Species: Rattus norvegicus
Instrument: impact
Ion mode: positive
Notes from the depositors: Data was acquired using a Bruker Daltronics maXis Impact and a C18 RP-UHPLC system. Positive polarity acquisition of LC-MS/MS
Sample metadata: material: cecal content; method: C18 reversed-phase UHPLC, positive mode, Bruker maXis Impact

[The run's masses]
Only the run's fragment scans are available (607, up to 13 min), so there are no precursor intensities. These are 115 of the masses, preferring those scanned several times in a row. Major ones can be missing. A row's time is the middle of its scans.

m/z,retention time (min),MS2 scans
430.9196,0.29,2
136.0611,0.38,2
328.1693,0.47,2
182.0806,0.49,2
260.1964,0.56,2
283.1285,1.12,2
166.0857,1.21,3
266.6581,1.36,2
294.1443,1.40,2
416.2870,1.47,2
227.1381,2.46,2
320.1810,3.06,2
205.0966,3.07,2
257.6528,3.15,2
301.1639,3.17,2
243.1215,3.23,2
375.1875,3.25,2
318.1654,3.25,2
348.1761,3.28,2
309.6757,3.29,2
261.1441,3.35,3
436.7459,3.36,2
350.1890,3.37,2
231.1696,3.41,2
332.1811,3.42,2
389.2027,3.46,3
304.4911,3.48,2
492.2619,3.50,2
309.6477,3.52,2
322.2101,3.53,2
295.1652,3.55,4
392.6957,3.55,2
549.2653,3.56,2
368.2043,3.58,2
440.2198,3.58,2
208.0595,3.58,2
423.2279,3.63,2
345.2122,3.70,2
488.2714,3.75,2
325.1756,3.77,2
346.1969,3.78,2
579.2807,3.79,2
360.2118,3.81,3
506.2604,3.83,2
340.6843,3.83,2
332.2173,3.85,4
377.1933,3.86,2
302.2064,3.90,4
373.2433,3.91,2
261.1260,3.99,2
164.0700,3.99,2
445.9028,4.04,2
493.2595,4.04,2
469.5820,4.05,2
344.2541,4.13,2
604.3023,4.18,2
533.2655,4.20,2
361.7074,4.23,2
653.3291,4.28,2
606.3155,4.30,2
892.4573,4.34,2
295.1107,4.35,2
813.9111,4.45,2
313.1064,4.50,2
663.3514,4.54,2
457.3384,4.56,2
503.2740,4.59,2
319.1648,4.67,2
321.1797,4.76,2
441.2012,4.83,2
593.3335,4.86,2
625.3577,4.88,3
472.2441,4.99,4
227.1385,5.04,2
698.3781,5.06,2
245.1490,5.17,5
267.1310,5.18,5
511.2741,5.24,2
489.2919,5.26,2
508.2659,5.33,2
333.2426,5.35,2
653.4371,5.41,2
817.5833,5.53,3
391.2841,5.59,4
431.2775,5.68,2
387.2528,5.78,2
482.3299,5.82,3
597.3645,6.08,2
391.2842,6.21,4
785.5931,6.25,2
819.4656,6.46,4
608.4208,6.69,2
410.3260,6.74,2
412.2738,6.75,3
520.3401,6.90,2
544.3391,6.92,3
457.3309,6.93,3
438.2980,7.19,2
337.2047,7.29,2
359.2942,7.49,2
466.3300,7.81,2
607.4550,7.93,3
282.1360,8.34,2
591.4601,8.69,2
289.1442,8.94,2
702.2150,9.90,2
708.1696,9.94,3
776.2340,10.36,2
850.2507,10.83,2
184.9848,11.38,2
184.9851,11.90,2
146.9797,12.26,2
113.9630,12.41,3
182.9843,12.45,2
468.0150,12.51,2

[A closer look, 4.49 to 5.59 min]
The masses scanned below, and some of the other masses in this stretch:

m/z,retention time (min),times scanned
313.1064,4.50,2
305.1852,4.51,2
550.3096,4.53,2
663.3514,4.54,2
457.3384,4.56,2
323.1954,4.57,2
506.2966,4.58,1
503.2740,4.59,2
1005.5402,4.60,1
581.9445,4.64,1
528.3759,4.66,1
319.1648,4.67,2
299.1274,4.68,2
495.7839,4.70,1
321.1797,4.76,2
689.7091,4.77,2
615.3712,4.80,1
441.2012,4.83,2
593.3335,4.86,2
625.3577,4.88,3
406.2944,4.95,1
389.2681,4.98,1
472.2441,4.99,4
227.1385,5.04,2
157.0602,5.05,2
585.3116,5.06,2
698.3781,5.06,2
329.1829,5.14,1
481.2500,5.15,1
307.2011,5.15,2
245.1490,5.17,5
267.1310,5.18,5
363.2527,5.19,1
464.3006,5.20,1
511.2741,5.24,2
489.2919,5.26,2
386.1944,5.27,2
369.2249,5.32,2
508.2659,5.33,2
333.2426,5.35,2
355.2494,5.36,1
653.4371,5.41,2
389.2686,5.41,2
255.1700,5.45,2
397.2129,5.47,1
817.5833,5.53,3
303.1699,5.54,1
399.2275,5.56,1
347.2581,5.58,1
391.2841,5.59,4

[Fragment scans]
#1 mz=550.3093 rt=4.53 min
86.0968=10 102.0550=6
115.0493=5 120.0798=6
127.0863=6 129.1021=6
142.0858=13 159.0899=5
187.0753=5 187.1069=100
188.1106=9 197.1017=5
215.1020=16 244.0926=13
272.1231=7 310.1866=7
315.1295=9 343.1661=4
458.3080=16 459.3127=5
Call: Small ions: 142.0858 C7H12NO2+, 127.0863 C6H11N2O+, 115.0493 C4H7N2O2+, 102.0550 C4H8NO2+, 86.0968 C5H12N+. Formula: undetermined. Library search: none.

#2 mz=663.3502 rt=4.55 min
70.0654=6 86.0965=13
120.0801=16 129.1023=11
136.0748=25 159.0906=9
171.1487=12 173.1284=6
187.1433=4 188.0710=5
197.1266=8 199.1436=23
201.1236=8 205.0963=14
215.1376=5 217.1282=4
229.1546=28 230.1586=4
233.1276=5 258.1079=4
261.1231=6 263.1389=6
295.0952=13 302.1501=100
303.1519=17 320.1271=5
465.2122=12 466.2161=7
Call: Tentatively Tynorphin, CC(C)C(N)C(=O)NC(C(=O)NC(Cc1ccc(O)cc1)C(=O)N1CCCC1C(=O)NC(Cc1c[nH]c2ccccc12)C(=O)O)C(C)C or a related isomer (C35H46N6O7, [M+H]+).
Assigned peaks: 465.2122: C25H29N4O5+; 320.1271: C20H18NO3+; 263.1389: C14H19N2O3+; 261.1231: C14H17N2O3+; 258.1079: C10H16N3O5+; 233.1276: C13H17N2O2+; 229.1546: C11H21N2O3+; 217.1282: C8H17N4O3+; 215.1376: C10H19N2O3+; 205.0963: C11H13N2O2+; 201.1236: C9H17N2O3+; 199.1436: C10H19N2O2+; 187.1433: C9H19N2O2+; 173.1284: C8H17N2O2+; 171.1487: C9H19N2O+; 159.0906: C10H11N2+; 136.0748: C8H10NO+; 86.0965: C5H12N+; 70.0654: C4H8N+

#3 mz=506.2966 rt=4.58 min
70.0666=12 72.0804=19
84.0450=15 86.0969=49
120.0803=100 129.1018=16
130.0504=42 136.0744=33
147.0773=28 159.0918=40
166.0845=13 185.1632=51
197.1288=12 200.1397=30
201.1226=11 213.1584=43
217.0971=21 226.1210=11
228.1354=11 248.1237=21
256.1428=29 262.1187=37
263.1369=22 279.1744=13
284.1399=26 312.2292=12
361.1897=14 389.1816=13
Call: Best ion formula, uncertain: C25H40N5O6+.
Assigned peaks: 361.1897: C23H25N2O2+; 284.1399: C18H20O3+•; 279.1744: C20H23O+; 263.1369: C14H19N2O3+; 256.1428: C15H18N3O+; 248.1237: C9H18N3O5+; 226.1210: C15H16NO+; 217.0971: C12H13N2O2+; 213.1584: C11H21N2O2+; 201.1226: C9H17N2O3+; 185.1632: C10H21N2O+; 166.0845: C7H10N4O+•; 159.0918: C10H11N2+; 136.0744: C8H10NO+; 86.0969: C5H12N+; 84.0450: C4H6NO+; 72.0804: C4H10N+

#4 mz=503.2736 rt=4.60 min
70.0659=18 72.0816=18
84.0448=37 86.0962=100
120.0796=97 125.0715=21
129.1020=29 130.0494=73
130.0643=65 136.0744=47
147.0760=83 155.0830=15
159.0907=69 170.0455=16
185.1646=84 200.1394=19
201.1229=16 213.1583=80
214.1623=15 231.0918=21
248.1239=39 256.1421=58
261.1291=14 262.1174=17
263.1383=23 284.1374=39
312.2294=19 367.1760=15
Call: Small ions: 159.0907 C10H11N2+, 147.0760 C5H11N2O3+, 130.0643 C9H8N+, 130.0494 C5H8NO3+, 86.0962 C5H12N+, 84.0448 C4H6NO+. Tentative formulas, best first: C27H39N2O7+ 0.24. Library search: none.

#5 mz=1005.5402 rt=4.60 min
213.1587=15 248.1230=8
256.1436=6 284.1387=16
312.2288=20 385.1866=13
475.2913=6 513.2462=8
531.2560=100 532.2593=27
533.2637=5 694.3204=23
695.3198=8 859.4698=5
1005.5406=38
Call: Best ion formula, uncertain: C50H73N10O12+. Much of the strong signal is not assigned to this ion.

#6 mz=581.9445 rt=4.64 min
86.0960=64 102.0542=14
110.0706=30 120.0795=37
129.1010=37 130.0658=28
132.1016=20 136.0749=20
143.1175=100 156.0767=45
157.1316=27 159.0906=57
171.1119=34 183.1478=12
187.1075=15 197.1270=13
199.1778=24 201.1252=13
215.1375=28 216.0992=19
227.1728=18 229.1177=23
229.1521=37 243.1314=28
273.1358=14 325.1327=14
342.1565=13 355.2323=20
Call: Small ions: 159.0906 C10H11N2+, 143.1175 C7H15N2O+, 132.1016 C6H14NO2+, 110.0706 C5H8N3+, 102.0542 C4H8NO2+, 86.0960 C5H12N+. Formula: undetermined. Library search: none.

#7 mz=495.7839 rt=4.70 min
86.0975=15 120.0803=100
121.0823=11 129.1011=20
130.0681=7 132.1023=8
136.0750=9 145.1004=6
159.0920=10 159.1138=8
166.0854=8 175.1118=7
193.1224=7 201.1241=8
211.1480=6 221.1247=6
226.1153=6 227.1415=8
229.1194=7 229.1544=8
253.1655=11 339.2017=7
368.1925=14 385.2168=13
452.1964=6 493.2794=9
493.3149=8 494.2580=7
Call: Small ions: 145.1004 C11H13+. Formula: undetermined. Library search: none.

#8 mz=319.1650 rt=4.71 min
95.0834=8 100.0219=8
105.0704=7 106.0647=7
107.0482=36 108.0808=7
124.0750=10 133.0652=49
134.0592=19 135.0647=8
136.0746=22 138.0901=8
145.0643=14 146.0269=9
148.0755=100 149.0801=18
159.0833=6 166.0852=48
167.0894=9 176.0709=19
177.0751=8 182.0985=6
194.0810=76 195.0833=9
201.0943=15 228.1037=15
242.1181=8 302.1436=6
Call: Ion C17H23N2O4+, likely [M+H]+ of C17H22N2O4; structure open.
Assigned peaks: 194.0810: C10H12NO3+; 166.0852: C9H12NO2+; 148.0755: C9H10NO+; 145.0643: C10H9O+; 138.0901: C8H12NO+; 136.0746: C8H10NO+; 134.0592: C8H8NO+; 133.0652: C9H9O+; 124.0750: C7H10NO+; 108.0808: C7H10N+; 107.0482: C7H7O+; 106.0647: C7H8N+; 105.0704: C8H9+

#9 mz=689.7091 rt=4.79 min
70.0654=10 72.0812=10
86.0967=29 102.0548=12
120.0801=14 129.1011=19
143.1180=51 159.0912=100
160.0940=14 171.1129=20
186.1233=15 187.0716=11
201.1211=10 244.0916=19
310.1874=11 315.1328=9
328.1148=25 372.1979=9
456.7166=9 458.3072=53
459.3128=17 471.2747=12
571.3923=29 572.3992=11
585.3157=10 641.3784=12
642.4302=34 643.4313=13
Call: Small ions: 159.0912 C10H11N2+, 143.1180 C7H15N2O+, 102.0548 C4H8NO2+, 86.0967 C5H12N+, 72.0812 C4H10N+, 70.0654 C4H8N+. Formula: undetermined. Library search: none.

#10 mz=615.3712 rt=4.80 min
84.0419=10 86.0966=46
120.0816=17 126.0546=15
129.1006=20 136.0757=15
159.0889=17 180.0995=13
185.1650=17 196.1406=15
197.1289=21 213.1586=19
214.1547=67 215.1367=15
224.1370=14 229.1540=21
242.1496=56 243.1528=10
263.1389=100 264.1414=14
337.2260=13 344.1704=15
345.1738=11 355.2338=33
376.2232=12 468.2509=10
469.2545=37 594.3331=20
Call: Small ions: 136.0757 C8H10NO+, 126.0546 C6H8NO2+, 86.0966 C5H12N+. Formula: undetermined. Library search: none.

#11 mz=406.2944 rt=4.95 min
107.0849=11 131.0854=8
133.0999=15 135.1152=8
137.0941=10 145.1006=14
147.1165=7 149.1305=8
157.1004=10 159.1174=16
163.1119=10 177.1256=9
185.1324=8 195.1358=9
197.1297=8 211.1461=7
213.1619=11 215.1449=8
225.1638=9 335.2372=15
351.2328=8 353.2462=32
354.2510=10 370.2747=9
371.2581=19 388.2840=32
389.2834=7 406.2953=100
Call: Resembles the [M+H]+ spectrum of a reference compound (CC(CCC(=O)O)C1CCC2C3CC(=O)C4CC(=O)CCC4(C)C3CCC12C, m/z 389.2686); the precursor differs by +H3N. Ion formula C24H40NO4+. The link is tentative.
Assigned peaks: 406.2953: C24H40NO4+ (precursor); 388.2840: C24H38NO3+; 371.2581: C24H35O3+; 353.2462: C24H33O2+; 335.2372: C24H31O+; 213.1619: C16H21+; 211.1461: C16H19+; 185.1324: C14H17+; 163.1119: C11H15O+; 157.1004: C12H13+; 147.1165: C11H15+; 145.1006: C11H13+; 133.0999: C10H13+; 131.0854: C10H11+; 107.0849: C8H11+

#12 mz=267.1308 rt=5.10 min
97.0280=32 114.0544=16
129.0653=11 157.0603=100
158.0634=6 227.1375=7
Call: Ion formula C11H20N2NaO4+; adduct and structure open. This ion alone may not settle the call.
Assigned peaks: 227.1375: C11H19N2O3+; 157.0603: C6H9N2O3+; 129.0653: C5H9N2O2+; 114.0544: C5H8NO2+; 97.0280: C5H5O2+

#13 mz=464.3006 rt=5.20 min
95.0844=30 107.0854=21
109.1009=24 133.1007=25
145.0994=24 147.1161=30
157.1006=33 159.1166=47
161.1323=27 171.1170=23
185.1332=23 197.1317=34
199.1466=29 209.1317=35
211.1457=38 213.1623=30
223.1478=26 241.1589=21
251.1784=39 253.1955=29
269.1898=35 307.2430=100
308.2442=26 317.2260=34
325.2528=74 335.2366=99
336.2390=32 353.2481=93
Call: Ion formula C26H42NO6+; adduct and structure open. Likely class: Steroids and steroid derivatives.
Assigned peaks: 335.2366: C24H31O+; 325.2528: C23H33O+; 317.2260: C24H29+; 269.1898: C19H25O+; 251.1784: C19H23+; 241.1589: C17H21O+; 223.1478: C17H19+; 213.1623: C16H21+; 209.1317: C16H17+; 199.1466: C15H19+; 197.1317: C15H17+; 171.1170: C13H15+; 161.1323: C12H17+; 159.1166: C12H15+; 157.1006: C12H13+; 147.1161: C11H15+; 133.1007: C10H13+; 109.1009: C8H13+; 107.0854: C8H11+; 95.0844: C7H11+

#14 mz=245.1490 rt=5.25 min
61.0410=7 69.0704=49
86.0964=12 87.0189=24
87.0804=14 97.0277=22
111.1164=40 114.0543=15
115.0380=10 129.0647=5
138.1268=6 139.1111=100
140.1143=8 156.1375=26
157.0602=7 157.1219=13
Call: Tentatively 2-(carbamoylcarbamoyl)-2-ethyl-3-methylhexanoic acid, CCCC(C)C(CC)(C(=O)O)C(=O)NC(N)=O (C11H20N2O4, [M+H]+). Likely class: Carboxylic acids and derivatives.
Chance of each structure for C11H20N2O4 [M+H]+: 2-(carbamoylcarbamoyl)-2-ethyl-3-methylhexanoic acid, CCCC(C)C(CC)(C(=O)O)C(=O)NC(N)=O: 0.63; other: 0.37
Assigned peaks: 157.1219: C9H17O2+; 157.0602: C6H9N2O3+; 156.1375: C9H18NO+; 139.1111: C9H15O+; 138.1268: C9H16N+; 129.0647: C5H9N2O2+; 115.0380: C5H7O3+; 114.0543: C5H8NO2+; 111.1164: C8H15+; 97.0277: C5H5O2+; 87.0804: C5H11O+; 87.0189: C2H3N2O2+; 86.0964: C5H12N+; 69.0704: C5H9+

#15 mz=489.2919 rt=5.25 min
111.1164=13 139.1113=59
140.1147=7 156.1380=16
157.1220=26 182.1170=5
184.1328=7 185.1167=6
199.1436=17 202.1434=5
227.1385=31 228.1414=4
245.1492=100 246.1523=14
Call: Ion formula C22H41N4O8+; adduct and structure open. Likely class: Carboxylic acids and derivatives.
Assigned peaks: 245.1492: C11H21N2O4+; 227.1385: C11H19N2O3+; 202.1434: C10H20NO3+; 199.1436: C10H19N2O2+; 185.1167: C10H17O3+; 184.1328: C10H18NO2+; 182.1170: C10H16NO2+; 157.1220: C9H17O2+; 156.1380: C9H18NO+; 139.1113: C9H15O+; 111.1164: C8H15+

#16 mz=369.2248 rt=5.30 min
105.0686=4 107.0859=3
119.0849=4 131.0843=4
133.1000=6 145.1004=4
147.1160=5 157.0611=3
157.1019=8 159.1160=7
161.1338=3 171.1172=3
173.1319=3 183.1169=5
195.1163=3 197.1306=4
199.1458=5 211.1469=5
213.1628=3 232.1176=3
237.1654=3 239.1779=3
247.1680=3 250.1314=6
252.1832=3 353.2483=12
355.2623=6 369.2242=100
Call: Ion C18H34NaO6+, likely [M+Na]+ of C18H34O6; structure open. This ion alone may not settle the call.
Assigned peaks: 369.2242: C18H34NaO6+ (precursor); 247.1680: C16H23O2+; 213.1628: C16H21+; 211.1469: C16H19+; 197.1306: C15H17+; 195.1163: C15H15+; 183.1169: C14H15+; 173.1319: C13H17+; 159.1160: C12H15+; 147.1160: C11H15+; 145.1004: C11H13+; 133.1000: C10H13+; 131.0843: C10H11+; 119.0849: C9H11+; 107.0859: C8H11+; 105.0686: C8H9+

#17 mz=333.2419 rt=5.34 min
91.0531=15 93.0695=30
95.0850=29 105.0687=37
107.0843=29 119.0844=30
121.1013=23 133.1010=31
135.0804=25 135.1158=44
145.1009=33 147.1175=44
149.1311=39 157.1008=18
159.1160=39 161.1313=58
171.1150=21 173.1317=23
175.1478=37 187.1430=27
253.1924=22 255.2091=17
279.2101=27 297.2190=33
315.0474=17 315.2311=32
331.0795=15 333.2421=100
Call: Ion C21H33O3+, likely [M+H]+ of C21H32O3; structure open. Likely class: Steroids and steroid derivatives.
Assigned peaks: 333.2421: C21H33O3+ (precursor); 315.2311: C21H31O2+; 297.2190: C21H29O+; 279.2101: C21H27+; 255.2091: C19H27+; 175.1478: C13H19+; 173.1317: C13H17+; 161.1313: C12H17+; 159.1160: C12H15+; 157.1008: C12H13+; 149.1311: C11H17+; 145.1009: C11H13+; 135.1158: C10H15+; 135.0804: C9H11O+; 133.1010: C10H13+; 121.1013: C9H13+; 119.0844: C9H11+; 107.0843: C8H11+; 105.0687: C8H9+; 95.0850: C7H11+; 93.0695: C7H9+; 91.0531: C7H7+

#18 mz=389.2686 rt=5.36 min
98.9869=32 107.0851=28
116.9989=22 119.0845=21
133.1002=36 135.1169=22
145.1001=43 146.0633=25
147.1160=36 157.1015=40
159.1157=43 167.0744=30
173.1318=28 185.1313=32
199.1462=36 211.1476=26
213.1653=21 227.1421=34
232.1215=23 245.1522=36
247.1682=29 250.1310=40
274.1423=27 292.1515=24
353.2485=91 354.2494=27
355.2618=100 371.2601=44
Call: Ion formula C24H37O4+; adduct and structure open.

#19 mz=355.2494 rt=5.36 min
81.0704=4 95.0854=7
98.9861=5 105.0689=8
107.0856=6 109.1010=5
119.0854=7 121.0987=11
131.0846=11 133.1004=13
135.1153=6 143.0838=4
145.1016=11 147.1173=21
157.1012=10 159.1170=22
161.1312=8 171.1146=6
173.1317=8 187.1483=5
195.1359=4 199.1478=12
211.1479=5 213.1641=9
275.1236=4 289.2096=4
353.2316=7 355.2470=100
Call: Ion formula C20H35O5+; adduct and structure open. A better scan would help confirm this.

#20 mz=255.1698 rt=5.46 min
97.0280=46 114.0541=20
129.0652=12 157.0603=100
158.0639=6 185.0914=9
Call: Ion C13H23N2O3+, likely [M+H]+ of C13H22N2O3; structure open. Likely class: Diazines.
Chance of each structure for C13H22N2O3 [M+H]+: 1,5-diethyl-5-pentan-2-yl-1,3-diazinane-2,4,6-trione, CCCC(C)C1(CC)C(=O)NC(=O)N(CC)C1=O: 0.13; 5,5-diethyl-1-pentan-3-yl-1,3-diazinane-2,4,6-trione, CCC(CC)N1C(=O)NC(=O)C(CC)(CC)C1=O: 0.04; other: 0.83
Assigned peaks: 185.0914: C8H13N2O3+; 157.0603: C6H9N2O3+; 129.0652: C5H9N2O2+; 114.0541: C5H8NO2+; 97.0280: C5H5O2+

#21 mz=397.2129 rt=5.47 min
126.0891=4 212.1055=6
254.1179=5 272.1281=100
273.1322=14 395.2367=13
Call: Best ion formula, uncertain: C23H29N2O4+.
Assigned peaks: 272.1281: C16H18NO3+; 254.1179: C16H16NO2+; 212.1055: C14H14NO+

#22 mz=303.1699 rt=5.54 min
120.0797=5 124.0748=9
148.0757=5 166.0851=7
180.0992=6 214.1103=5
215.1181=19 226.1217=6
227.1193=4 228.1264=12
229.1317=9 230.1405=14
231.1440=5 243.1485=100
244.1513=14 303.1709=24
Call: Tentatively CCC1=C(C)C(=O)NC1=Cc1[nH]c(C)c(CCC(=O)O)c1C or a related isomer (C17H22N2O3, [M+H]+). Likely class: Tetrapyrroles and derivatives.
Chance of each structure for C17H22N2O3 [M+H]+: CCC1=C(C)C(=O)NC1=Cc1[nH]c(C)c(CCC(=O)O)c1C: 0.20; CCC1=C(CC)C(=Cc2[nH]cc(CCC(=O)O)c2C)NC1=O: 0.04; CCC1=C(C)C(=O)NC1=Cc1cc(C)c(CCCC(=O)O)[nH]1: 0.03; other: 0.73
Assigned peaks: 303.1709: C17H23N2O3+ (precursor); 243.1485: C15H19N2O+; 230.1405: C14H18N2O+•; 229.1317: C14H17N2O+; 226.1217: C15H16NO+; 215.1181: C13H15N2O+; 166.0851: C9H12NO2+; 148.0757: C9H10NO+; 124.0748: C7H10NO+

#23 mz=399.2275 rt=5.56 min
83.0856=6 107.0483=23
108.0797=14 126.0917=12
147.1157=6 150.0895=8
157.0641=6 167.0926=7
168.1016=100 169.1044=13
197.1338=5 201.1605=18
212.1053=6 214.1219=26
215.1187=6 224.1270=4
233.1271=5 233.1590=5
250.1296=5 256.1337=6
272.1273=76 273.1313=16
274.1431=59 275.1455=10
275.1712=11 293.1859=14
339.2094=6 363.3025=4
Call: Ion C23H31N2O4+, likely [M+H]+ of C23H30N2O4; structure open. A better scan would help confirm this.
Assigned peaks: 293.1859: C16H25N2O3+; 274.1431: C16H20NO3+; 272.1273: C16H18NO3+; 233.1271: C13H17N2O2+; 224.1270: C12H18NO3+; 214.1219: C14H16NO+; 212.1053: C14H14NO+; 168.1016: C9H14NO2+; 157.0641: C11H9O+; 147.1157: C11H15+; 126.0917: C7H12NO+; 108.0797: C7H10N+; 107.0483: C7H7O+; 83.0856: C6H11+

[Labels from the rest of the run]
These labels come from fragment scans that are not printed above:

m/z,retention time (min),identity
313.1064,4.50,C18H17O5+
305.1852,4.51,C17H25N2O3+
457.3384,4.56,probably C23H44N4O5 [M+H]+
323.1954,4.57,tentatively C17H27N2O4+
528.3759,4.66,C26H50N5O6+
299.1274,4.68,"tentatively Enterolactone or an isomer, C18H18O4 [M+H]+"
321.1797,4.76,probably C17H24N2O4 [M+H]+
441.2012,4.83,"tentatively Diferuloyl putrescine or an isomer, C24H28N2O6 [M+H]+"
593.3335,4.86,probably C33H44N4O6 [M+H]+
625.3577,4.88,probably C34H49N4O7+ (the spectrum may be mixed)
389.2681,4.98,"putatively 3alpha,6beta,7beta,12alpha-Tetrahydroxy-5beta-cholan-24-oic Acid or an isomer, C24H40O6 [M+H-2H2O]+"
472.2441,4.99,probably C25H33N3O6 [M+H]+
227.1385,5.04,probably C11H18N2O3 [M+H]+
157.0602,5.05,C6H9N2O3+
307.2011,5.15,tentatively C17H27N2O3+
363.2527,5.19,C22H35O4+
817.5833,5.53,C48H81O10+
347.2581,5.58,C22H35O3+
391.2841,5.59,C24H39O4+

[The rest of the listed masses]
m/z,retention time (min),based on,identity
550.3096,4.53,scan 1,unknown
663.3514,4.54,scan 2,"tentatively Tynorphin or an isomer, C35H46N6O7 [M+H]+"
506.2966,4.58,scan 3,tentatively C25H40N5O6+
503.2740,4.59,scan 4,unknown
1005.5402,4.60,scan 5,tentatively C50H73N10O12+ (the spectrum may be mixed)
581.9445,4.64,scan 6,unknown
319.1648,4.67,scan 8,probably C17H22N2O4 [M+H]+
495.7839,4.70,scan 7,unknown
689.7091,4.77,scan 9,unknown
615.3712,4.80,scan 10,unknown
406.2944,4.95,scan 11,C24H40NO4+
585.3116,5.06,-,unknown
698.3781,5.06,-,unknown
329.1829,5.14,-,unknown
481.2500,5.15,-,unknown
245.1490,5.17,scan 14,"tentatively 2-(carbamoylcarbamoyl)-2-ethyl-3-methylhexanoic acid, C11H20N2O4 [M+H]+"
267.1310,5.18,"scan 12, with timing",probably [M+Na]+ of the molecule that gives 245.1490 (C11H20N2O4)
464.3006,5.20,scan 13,C26H42NO6+
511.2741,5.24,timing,probably [2M+Na]+ of the molecule that gives 245.1490 (C11H20N2O4)
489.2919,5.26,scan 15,C22H41N4O8+
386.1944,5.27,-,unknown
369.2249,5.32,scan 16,probably C18H34O6 [M+Na]+
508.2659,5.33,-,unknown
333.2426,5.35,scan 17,probably C21H32O3 [M+H]+
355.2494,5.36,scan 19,probably C20H35O5+
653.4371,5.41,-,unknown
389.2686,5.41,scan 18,probably C24H37O4+
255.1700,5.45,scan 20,probably C13H22N2O3 [M+H]+
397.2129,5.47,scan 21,tentatively C23H29N2O4+
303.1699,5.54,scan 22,"tentatively CCC1=C(C)C(=O)NC1=Cc1[nH]c(C)c(CCC(=O)O)c1C or an isomer, C17H22N2O3 [M+H]+"
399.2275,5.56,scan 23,probably C23H30N2O4 [M+H]+

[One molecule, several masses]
- At 5.17 min, 3 masses probably come from one molecule, tentatively 2-(carbamoylcarbamoyl)-2-ethyl-3-methylhexanoic acid (C11H20N2O4): 245.1490 [M+H]+, 267.1310 [M+Na]+ and 511.2741 [2M+Na]+.